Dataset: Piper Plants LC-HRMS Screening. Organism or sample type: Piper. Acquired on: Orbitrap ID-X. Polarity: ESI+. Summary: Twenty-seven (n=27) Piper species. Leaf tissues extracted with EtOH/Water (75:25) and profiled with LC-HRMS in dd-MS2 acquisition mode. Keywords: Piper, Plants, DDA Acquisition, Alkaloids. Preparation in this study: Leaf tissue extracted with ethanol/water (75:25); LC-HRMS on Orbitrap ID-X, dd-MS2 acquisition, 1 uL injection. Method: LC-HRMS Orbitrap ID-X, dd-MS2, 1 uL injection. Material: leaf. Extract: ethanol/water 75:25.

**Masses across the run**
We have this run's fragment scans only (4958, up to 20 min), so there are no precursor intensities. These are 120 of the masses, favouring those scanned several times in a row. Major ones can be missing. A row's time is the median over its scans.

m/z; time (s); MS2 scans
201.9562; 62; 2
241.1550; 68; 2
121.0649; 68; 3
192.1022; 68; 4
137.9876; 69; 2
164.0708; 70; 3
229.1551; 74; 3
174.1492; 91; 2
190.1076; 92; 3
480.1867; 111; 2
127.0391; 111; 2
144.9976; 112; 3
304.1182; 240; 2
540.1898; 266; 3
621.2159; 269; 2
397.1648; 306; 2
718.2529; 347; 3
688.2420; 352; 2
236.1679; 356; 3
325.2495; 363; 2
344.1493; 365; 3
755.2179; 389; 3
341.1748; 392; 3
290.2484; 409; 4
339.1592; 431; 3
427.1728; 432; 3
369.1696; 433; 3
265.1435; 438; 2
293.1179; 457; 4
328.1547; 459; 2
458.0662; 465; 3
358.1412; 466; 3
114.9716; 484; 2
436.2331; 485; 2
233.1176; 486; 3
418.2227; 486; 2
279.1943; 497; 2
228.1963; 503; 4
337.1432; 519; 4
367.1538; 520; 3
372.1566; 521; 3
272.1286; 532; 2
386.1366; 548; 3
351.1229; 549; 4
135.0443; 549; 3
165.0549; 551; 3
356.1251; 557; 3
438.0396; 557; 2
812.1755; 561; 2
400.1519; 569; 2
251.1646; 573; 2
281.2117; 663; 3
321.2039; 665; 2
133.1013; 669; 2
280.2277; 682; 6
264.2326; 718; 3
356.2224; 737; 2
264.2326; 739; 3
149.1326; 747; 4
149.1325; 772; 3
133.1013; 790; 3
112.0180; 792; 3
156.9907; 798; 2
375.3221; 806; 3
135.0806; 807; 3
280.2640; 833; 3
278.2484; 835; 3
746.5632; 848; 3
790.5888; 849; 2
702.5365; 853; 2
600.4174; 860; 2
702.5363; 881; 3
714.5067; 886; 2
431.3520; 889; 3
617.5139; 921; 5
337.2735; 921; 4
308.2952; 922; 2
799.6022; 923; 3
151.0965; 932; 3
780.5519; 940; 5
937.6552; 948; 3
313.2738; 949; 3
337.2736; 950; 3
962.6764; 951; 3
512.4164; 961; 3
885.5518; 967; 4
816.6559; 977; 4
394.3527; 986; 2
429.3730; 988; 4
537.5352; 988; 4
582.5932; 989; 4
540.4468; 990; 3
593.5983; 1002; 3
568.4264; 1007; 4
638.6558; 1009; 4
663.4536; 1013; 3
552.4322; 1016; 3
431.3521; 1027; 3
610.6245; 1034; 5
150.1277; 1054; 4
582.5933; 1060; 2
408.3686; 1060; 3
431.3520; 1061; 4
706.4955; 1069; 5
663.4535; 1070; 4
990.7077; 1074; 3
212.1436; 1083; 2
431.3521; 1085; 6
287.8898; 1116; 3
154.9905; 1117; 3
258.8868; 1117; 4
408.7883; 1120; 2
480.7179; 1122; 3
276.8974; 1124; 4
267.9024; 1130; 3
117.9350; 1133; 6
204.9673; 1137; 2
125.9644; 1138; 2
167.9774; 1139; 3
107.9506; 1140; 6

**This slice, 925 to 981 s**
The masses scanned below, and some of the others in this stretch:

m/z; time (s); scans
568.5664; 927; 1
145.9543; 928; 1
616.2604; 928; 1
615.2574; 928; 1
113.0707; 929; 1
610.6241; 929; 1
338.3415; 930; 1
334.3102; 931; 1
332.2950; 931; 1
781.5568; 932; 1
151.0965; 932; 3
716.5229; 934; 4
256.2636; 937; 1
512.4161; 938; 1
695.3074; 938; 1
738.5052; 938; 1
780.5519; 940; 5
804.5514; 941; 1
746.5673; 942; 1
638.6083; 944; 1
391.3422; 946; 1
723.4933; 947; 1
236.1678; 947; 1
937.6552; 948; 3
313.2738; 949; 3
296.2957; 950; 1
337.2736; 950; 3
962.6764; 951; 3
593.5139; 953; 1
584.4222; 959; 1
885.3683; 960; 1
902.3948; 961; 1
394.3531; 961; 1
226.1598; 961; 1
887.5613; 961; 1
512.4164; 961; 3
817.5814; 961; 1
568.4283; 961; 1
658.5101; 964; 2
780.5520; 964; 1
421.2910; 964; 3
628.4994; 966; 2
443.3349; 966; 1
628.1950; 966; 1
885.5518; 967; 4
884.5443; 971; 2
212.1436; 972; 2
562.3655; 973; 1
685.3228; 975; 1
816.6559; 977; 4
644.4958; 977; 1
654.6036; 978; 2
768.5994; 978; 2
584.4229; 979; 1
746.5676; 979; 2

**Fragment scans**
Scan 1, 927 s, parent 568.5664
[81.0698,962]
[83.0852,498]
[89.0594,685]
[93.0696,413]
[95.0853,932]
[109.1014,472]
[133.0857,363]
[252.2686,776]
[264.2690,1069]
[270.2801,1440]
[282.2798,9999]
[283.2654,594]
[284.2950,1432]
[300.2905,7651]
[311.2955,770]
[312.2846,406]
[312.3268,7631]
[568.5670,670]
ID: Probably Cer 36:0;O2, C36H73NO3, as [M+H]+. (p = 0.78).
Peak formulas, by exact mass:
- 568.5670 C36H74NO3+ precursor
- 312.3268 C20H42NO+
- 300.2905 C18H38NO2+
- 284.2950 C18H38NO+
- 282.2798 C18H36NO+
- 264.2690 C18H34N+
- 252.2686 C17H34N+
- 109.1014 C8H13+
- 95.0853 C7H11+
- 93.0696 C7H9+
- 83.0852 C6H11+
- 81.0698 C6H9+

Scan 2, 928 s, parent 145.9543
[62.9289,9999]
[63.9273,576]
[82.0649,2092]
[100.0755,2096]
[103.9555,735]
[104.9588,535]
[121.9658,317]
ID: No annotation.

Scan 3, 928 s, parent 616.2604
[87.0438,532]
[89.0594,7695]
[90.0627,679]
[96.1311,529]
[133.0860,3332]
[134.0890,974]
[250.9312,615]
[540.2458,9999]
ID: By mass alone: 133.0860 C6H13O3+, 89.0594 C4H9O2+, 87.0438 C4H7O2+.

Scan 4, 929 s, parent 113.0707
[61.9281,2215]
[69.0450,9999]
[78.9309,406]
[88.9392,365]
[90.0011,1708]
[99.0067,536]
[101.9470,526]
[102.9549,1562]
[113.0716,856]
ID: Tentatively OCCn1ccnc1 (C5H8N2O, [M+H]+). (p = 0.58).
Peak formulas, by exact mass:
- 113.0716 C5H9N2O+ precursor
- 69.0450 C3H5N2+ (loss of C2H4O)
Possible structures for C5H8N2O [M+H]+ (probability):
- OCCn1ccnc1, p=58%
- none of these, p=42%

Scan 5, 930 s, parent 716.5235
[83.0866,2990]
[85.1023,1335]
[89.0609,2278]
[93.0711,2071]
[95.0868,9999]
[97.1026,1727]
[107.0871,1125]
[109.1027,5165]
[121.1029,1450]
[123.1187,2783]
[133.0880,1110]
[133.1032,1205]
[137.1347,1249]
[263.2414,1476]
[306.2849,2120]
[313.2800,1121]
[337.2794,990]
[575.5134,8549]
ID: Composition C39H75NO8P+; not identified further.

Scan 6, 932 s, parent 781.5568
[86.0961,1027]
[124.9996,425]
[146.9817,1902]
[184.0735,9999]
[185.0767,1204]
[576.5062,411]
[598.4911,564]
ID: A weak lead: PC 36:5, C44H78NO8P, [M+H]+. The selected precursor is its M+1 isotope peak. (p = 0.67)

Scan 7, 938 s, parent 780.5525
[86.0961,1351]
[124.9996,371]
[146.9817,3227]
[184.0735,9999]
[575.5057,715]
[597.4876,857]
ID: Probably PC 36:5, C44H78NO8P, as [M+H]+. (p = 0.82).
Peak formulas, by exact mass:
- 597.4876 C39H65O4+
- 184.0735 C5H15NO4P+
- 86.0961 C5H12N+

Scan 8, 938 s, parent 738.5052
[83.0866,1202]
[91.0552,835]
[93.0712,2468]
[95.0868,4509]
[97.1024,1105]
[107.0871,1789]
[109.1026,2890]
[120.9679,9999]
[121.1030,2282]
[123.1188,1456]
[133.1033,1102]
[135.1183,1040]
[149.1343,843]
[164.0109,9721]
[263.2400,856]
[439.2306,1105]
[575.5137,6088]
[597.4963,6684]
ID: Likely formula C39H74NO8P ([M+Na]+, ion C39H74NNaO8P+). (p = 0.77). Class: Glycerophospholipids.
Peak formulas, by exact mass:
- 597.4963 C34H71NaO4P+
- 575.5137 C34H72O4P+
- 120.9679 C2H2O4P+

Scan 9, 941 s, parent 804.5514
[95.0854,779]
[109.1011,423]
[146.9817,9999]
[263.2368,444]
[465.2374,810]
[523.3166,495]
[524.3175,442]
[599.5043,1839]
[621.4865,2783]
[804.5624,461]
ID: A weak lead: PC 36:4, C44H80NO8P, [M+Na]+. (p = 0.60).
Peak formulas, by exact mass:
- 599.5043 C39H67O4+
- 465.2374 C23H39NaO6P+
- 263.2368 C18H31O+
- 146.9817 C2H5NaO4P+
- 109.1011 C8H13+
- 95.0854 C7H11+

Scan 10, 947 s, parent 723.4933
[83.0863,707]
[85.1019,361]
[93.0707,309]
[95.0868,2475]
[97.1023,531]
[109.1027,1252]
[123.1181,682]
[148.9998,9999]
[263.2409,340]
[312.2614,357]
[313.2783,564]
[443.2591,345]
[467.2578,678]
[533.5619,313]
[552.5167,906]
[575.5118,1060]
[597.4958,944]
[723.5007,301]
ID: Tentative composition C39H73NaO8P+. (p = 0.58).
Peak formulas, by exact mass:
- 723.5007 C39H73NaO8P+ precursor
- 83.0863 C6H11+
Possible structures for C39H73O8P [M+Na]+ (probability):
- 1-palmitoyl-2-linoleoyl-glycero-3-phosphoethanol, CCCCCC=CCC=CCCCCCCCC(=O)OC(COC(=O)CCCCCCCCCCCCCCC)COP(=O)(O)OCC, p=10%
- CCCCCC=CCC=CCCCCCCCC(=O)OCC(COP(=O)(O)OCC)OC(=O)CCCCCCCCCCCCCCC, p=4%
- none of these, p=86%

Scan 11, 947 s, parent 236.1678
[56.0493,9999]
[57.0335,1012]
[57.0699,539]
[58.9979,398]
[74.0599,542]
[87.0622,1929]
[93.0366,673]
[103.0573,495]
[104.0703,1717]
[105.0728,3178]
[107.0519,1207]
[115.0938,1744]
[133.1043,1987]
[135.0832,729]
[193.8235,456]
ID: Candidate ion formulas, none certain: C11H26NO2S+ 0.75. Top candidate: [M+H]+ of C11H25NO2S. Assuming C11H26NO2S+: assigned ions: 135.0832 C6H15OS+, 133.1043 C7H17S+, 107.0519 C4H11OS+, 105.0728 C5H13S+, 104.0703 C4H10NO2+, 103.0573 C5H11S+, 93.0366 C3H9OS+, 74.0599 C3H8NO+, 57.0699 C4H9+, 57.0335 C3H5O+, 56.0493 C3H6N+.

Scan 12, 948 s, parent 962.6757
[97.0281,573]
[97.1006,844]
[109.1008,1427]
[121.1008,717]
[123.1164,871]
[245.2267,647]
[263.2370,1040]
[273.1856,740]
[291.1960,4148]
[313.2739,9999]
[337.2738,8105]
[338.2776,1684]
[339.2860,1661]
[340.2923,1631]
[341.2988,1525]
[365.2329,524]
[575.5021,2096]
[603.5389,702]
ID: By mass alone: 123.1164 C9H15+, 121.1008 C9H13+, 109.1008 C8H13+, 97.1006 C7H13+, 97.0281 C5H5O2+.

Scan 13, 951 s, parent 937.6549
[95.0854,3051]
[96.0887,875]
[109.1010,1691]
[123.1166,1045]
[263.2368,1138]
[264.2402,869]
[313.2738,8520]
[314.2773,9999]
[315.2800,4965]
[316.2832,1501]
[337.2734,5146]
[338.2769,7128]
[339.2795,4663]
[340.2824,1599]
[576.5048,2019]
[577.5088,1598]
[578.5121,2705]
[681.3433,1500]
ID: By mass alone: 123.1166 C9H15+, 109.1010 C8H13+, 95.0854 C7H11+.

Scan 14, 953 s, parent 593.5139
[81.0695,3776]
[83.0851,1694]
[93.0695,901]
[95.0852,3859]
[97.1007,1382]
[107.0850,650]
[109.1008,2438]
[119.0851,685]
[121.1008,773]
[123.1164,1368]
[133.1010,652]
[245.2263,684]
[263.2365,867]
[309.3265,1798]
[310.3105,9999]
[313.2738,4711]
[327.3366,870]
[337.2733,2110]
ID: Tentative composition C37H69O5+. (p = 0.52).
Peak formulas, by exact mass:
- 337.2733 C21H37O3+
- 313.2738 C19H37O3+
- 263.2365 C18H31O+
- 245.2263 C18H29+
- 133.1010 C10H13+
- 123.1164 C9H15+
- 121.1008 C9H13+
- 119.0851 C9H11+
- 109.1008 C8H13+
- 107.0850 C8H11+
- 97.1007 C7H13+
- 95.0852 C7H11+
- 93.0695 C7H9+
- 83.0851 C6H11+
- 81.0695 C6H9+

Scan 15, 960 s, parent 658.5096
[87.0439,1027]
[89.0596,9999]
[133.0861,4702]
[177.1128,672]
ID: Likely formula C33H68O11 ([M+NH4]+, ion C33H72NO11+). (p = 0.78). Class: Organooxygen compounds.
Peak formulas, by exact mass:
- 177.1128 C8H17O4+
- 133.0861 C6H13O3+
- 89.0596 C4H9O2+
- 87.0439 C4H7O2+
Possible structures for C33H68O11 [M+NH4]+ (probability):
- C13-Alcohol-10-ethoxylate, CCCCCCCCCCCCCOCCOCCOCCOCCOCCOCCOCCOCCOCCOCCO, p=23%
- CCCCCCCCCCCC(C)OCCOCCOCCOCCOCCOCCOCCOCCOCCOCCO, p=20%
- CC(C)CCCCCCCCCCOCCOCCOCCOCCOCCOCCOCCOCCOCCOCCO, p=5%
- none of these, p=52%

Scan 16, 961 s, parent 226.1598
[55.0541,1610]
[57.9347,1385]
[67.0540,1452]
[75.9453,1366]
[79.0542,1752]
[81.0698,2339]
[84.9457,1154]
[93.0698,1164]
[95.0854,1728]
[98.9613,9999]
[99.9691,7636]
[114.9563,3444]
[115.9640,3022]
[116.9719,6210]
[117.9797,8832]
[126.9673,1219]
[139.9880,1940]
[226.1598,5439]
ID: By mass alone: 95.0854 C7H11+, 93.0698 C7H9+, 81.0698 C6H9+, 79.0542 C6H7+, 67.0540 C5H7+, 55.0541 C4H7+.

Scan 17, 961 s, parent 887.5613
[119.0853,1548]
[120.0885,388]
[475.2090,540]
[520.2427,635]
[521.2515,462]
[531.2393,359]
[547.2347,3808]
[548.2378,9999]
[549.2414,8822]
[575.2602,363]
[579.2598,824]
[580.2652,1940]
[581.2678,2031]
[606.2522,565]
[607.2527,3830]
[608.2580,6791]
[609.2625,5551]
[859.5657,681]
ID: Tentative composition C55H73N4O6+. The selected precursor is its M+2 isotope peak.

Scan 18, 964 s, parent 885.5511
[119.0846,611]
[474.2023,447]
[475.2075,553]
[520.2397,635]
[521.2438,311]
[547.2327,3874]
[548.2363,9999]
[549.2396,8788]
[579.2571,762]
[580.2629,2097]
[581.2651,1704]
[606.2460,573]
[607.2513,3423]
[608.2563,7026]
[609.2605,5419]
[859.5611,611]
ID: Tentative composition C55H73N4O6+. Some main peaks are unassigned, so the spectrum may be mixed.

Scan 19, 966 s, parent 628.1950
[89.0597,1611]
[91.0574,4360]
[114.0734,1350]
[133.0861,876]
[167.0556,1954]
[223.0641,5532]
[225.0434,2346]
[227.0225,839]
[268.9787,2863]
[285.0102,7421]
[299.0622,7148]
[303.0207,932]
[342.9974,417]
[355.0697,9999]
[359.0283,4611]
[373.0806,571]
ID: Likely siloxane background ion. (p = 0.95)

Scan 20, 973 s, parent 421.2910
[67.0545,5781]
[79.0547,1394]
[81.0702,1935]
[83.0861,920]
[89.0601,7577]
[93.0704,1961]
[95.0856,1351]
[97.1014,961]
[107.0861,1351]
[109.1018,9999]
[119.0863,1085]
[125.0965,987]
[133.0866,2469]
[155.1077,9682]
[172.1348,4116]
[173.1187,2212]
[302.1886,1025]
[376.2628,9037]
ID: By mass alone: 125.0965 C8H13O+, 97.1014 C7H13+, 95.0856 C7H11+, 89.0601 C4H9O2+, 81.0702 C6H9+, 79.0547 C6H7+, 67.0545 C5H7+.

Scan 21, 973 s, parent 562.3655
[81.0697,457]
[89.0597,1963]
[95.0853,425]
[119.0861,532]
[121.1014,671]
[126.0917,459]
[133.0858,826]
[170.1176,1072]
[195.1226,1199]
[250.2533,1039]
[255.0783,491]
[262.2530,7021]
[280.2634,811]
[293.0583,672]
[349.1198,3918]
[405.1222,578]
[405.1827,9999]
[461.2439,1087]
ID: By mass alone: 170.1176 C9H16NO2+, 133.0858 C6H13O3+, 121.1014 C9H13+, 89.0597 C4H9O2+. Candidate ion formulas, none certain: C32H53NO5P+ 0.23.

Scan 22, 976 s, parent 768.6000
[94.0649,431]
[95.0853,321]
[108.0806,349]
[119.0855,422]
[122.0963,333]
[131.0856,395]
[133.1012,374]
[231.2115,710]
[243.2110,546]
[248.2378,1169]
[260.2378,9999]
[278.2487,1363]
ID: A weak lead: HexCer 38:3;O3, C44H81NO9, [M+H]+. (p = 0.82).
Peak formulas, by exact mass:
- 260.2378 C18H30N+
- 248.2378 C17H30N+
- 243.2110 C18H27+
- 231.2115 C17H27+
- 119.0855 C9H11+
- 94.0649 C6H8N+

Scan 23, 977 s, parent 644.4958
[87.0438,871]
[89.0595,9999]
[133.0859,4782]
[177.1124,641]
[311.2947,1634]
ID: Likely formula C32H66O11 ([M+NH4]+, ion C32H70NO11+). (p = 0.87). Class: Organooxygen compounds.
Peak formulas, by exact mass:
- 311.2947 C20H39O2+
- 177.1124 C8H17O4+
- 133.0859 C6H13O3+
- 89.0595 C4H9O2+
- 87.0438 C4H7O2+
Possible structures for C32H66O11 [M+NH4]+ (probability):
- CCCCCCCCCCCCOCCOCCOCCOCCOCCOCCOCCOCCOCCOCCO, p=24%
- CC(C)CC(C)CC(CC(C)C)OCCOCCOCCOCCOCCOCCOCCOCCOCCOCCO, p=6%
- CCCCCCCCCCC(C)OCCOCCOCCOCCOCCOCCOCCOCCOCCOCCO (in silico), p=4%
- none of these, p=66%

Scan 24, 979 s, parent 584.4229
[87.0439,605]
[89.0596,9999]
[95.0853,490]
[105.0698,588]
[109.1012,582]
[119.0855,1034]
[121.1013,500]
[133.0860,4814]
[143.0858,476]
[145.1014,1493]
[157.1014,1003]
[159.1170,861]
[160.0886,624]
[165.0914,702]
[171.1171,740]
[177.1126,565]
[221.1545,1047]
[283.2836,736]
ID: By mass alone: 171.1171 C13H15+, 165.0914 C10H13O2+, 159.1170 C12H15+, 157.1014 C12H13+, 145.1014 C11H13+, 133.0860 C6H13O3+, 121.1013 C9H13+, 119.0855 C9H11+, 109.1012 C8H13+, 105.0698 C8H9+, 89.0596 C4H9O2+, 87.0439 C4H7O2+.

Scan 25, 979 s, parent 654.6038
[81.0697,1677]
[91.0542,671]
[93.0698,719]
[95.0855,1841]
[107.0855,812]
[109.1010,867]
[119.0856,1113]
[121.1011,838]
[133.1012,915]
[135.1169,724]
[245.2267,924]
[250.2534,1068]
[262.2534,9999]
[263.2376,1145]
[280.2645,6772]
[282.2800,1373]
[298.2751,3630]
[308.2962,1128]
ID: Likely formula C40H79NO5 ([M+H]+, ion C40H80NO5+). (p = 0.99).
Peak formulas, by exact mass:
- 263.2376 C18H31O+
- 262.2534 C18H32N+
- 250.2534 C17H32N+
- 245.2267 C18H29+
- 135.1169 C10H15+
- 133.1012 C10H13+
- 121.1011 C9H13+
- 119.0856 C9H11+
- 109.1010 C8H13+
- 107.0855 C8H11+
- 95.0855 C7H11+
- 93.0698 C7H9+
- 91.0542 C7H7+
- 81.0697 C6H9+

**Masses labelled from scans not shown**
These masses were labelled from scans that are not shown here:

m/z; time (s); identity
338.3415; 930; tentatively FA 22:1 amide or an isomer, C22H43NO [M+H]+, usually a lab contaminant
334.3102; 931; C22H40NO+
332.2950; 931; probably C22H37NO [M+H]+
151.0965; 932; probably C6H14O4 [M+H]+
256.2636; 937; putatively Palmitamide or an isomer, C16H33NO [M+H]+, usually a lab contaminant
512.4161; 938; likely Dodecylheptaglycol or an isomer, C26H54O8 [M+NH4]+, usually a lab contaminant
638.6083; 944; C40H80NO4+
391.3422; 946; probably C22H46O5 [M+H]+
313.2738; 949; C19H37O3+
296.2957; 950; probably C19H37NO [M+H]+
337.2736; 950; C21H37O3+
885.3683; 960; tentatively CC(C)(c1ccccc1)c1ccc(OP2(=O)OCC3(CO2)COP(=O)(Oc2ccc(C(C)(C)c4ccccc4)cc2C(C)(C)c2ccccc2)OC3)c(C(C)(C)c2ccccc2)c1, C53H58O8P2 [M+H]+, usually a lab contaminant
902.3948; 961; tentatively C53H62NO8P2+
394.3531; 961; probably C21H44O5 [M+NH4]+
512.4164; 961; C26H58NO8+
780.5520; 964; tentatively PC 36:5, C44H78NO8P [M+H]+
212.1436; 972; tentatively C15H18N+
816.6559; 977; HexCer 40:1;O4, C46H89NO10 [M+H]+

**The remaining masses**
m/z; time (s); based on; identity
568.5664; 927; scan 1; likely Cer 36:0;O2, C36H73NO3 [M+H]+
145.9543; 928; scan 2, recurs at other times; not assigned (perhaps background, or a peak's tail)
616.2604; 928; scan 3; not assigned
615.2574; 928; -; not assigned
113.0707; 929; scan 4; tentatively OCCn1ccnc1, C5H8N2O [M+H]+
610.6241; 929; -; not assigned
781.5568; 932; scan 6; perhaps an isotope peak of C44H79NO8P+
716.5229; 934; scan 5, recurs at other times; probably C39H75NO8P+ (perhaps background, or a peak's tail)
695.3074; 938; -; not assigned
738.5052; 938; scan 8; probably C39H74NO8P [M+Na]+
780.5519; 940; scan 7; likely PC 36:5, C44H78NO8P [M+H]+
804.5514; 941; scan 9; tentatively PC 36:4, C44H80NO8P [M+Na]+
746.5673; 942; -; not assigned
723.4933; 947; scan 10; tentatively C39H73NaO8P+
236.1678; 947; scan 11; not assigned
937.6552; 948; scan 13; not assigned
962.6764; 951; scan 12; not assigned
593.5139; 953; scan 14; tentatively C37H69O5+
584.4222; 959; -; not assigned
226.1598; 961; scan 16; not assigned
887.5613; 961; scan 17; perhaps an isotope peak of C55H73N4O6+
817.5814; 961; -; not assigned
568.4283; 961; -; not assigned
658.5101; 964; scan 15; probably C33H68O11 [M+NH4]+
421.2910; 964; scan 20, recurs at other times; not assigned (perhaps background, or a peak's tail)
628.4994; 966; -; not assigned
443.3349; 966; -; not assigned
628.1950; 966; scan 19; probably a siloxane background ion
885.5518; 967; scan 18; tentatively C55H73N4O6+ (the spectrum may be mixed)
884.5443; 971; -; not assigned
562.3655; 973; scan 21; not assigned
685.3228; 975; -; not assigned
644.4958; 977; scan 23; probably C32H66O11 [M+NH4]+
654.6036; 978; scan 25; probably C40H79NO5 [M+H]+
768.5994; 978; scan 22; tentatively HexCer 38:3;O3, C44H81NO9 [M+H]+
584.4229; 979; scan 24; not assigned
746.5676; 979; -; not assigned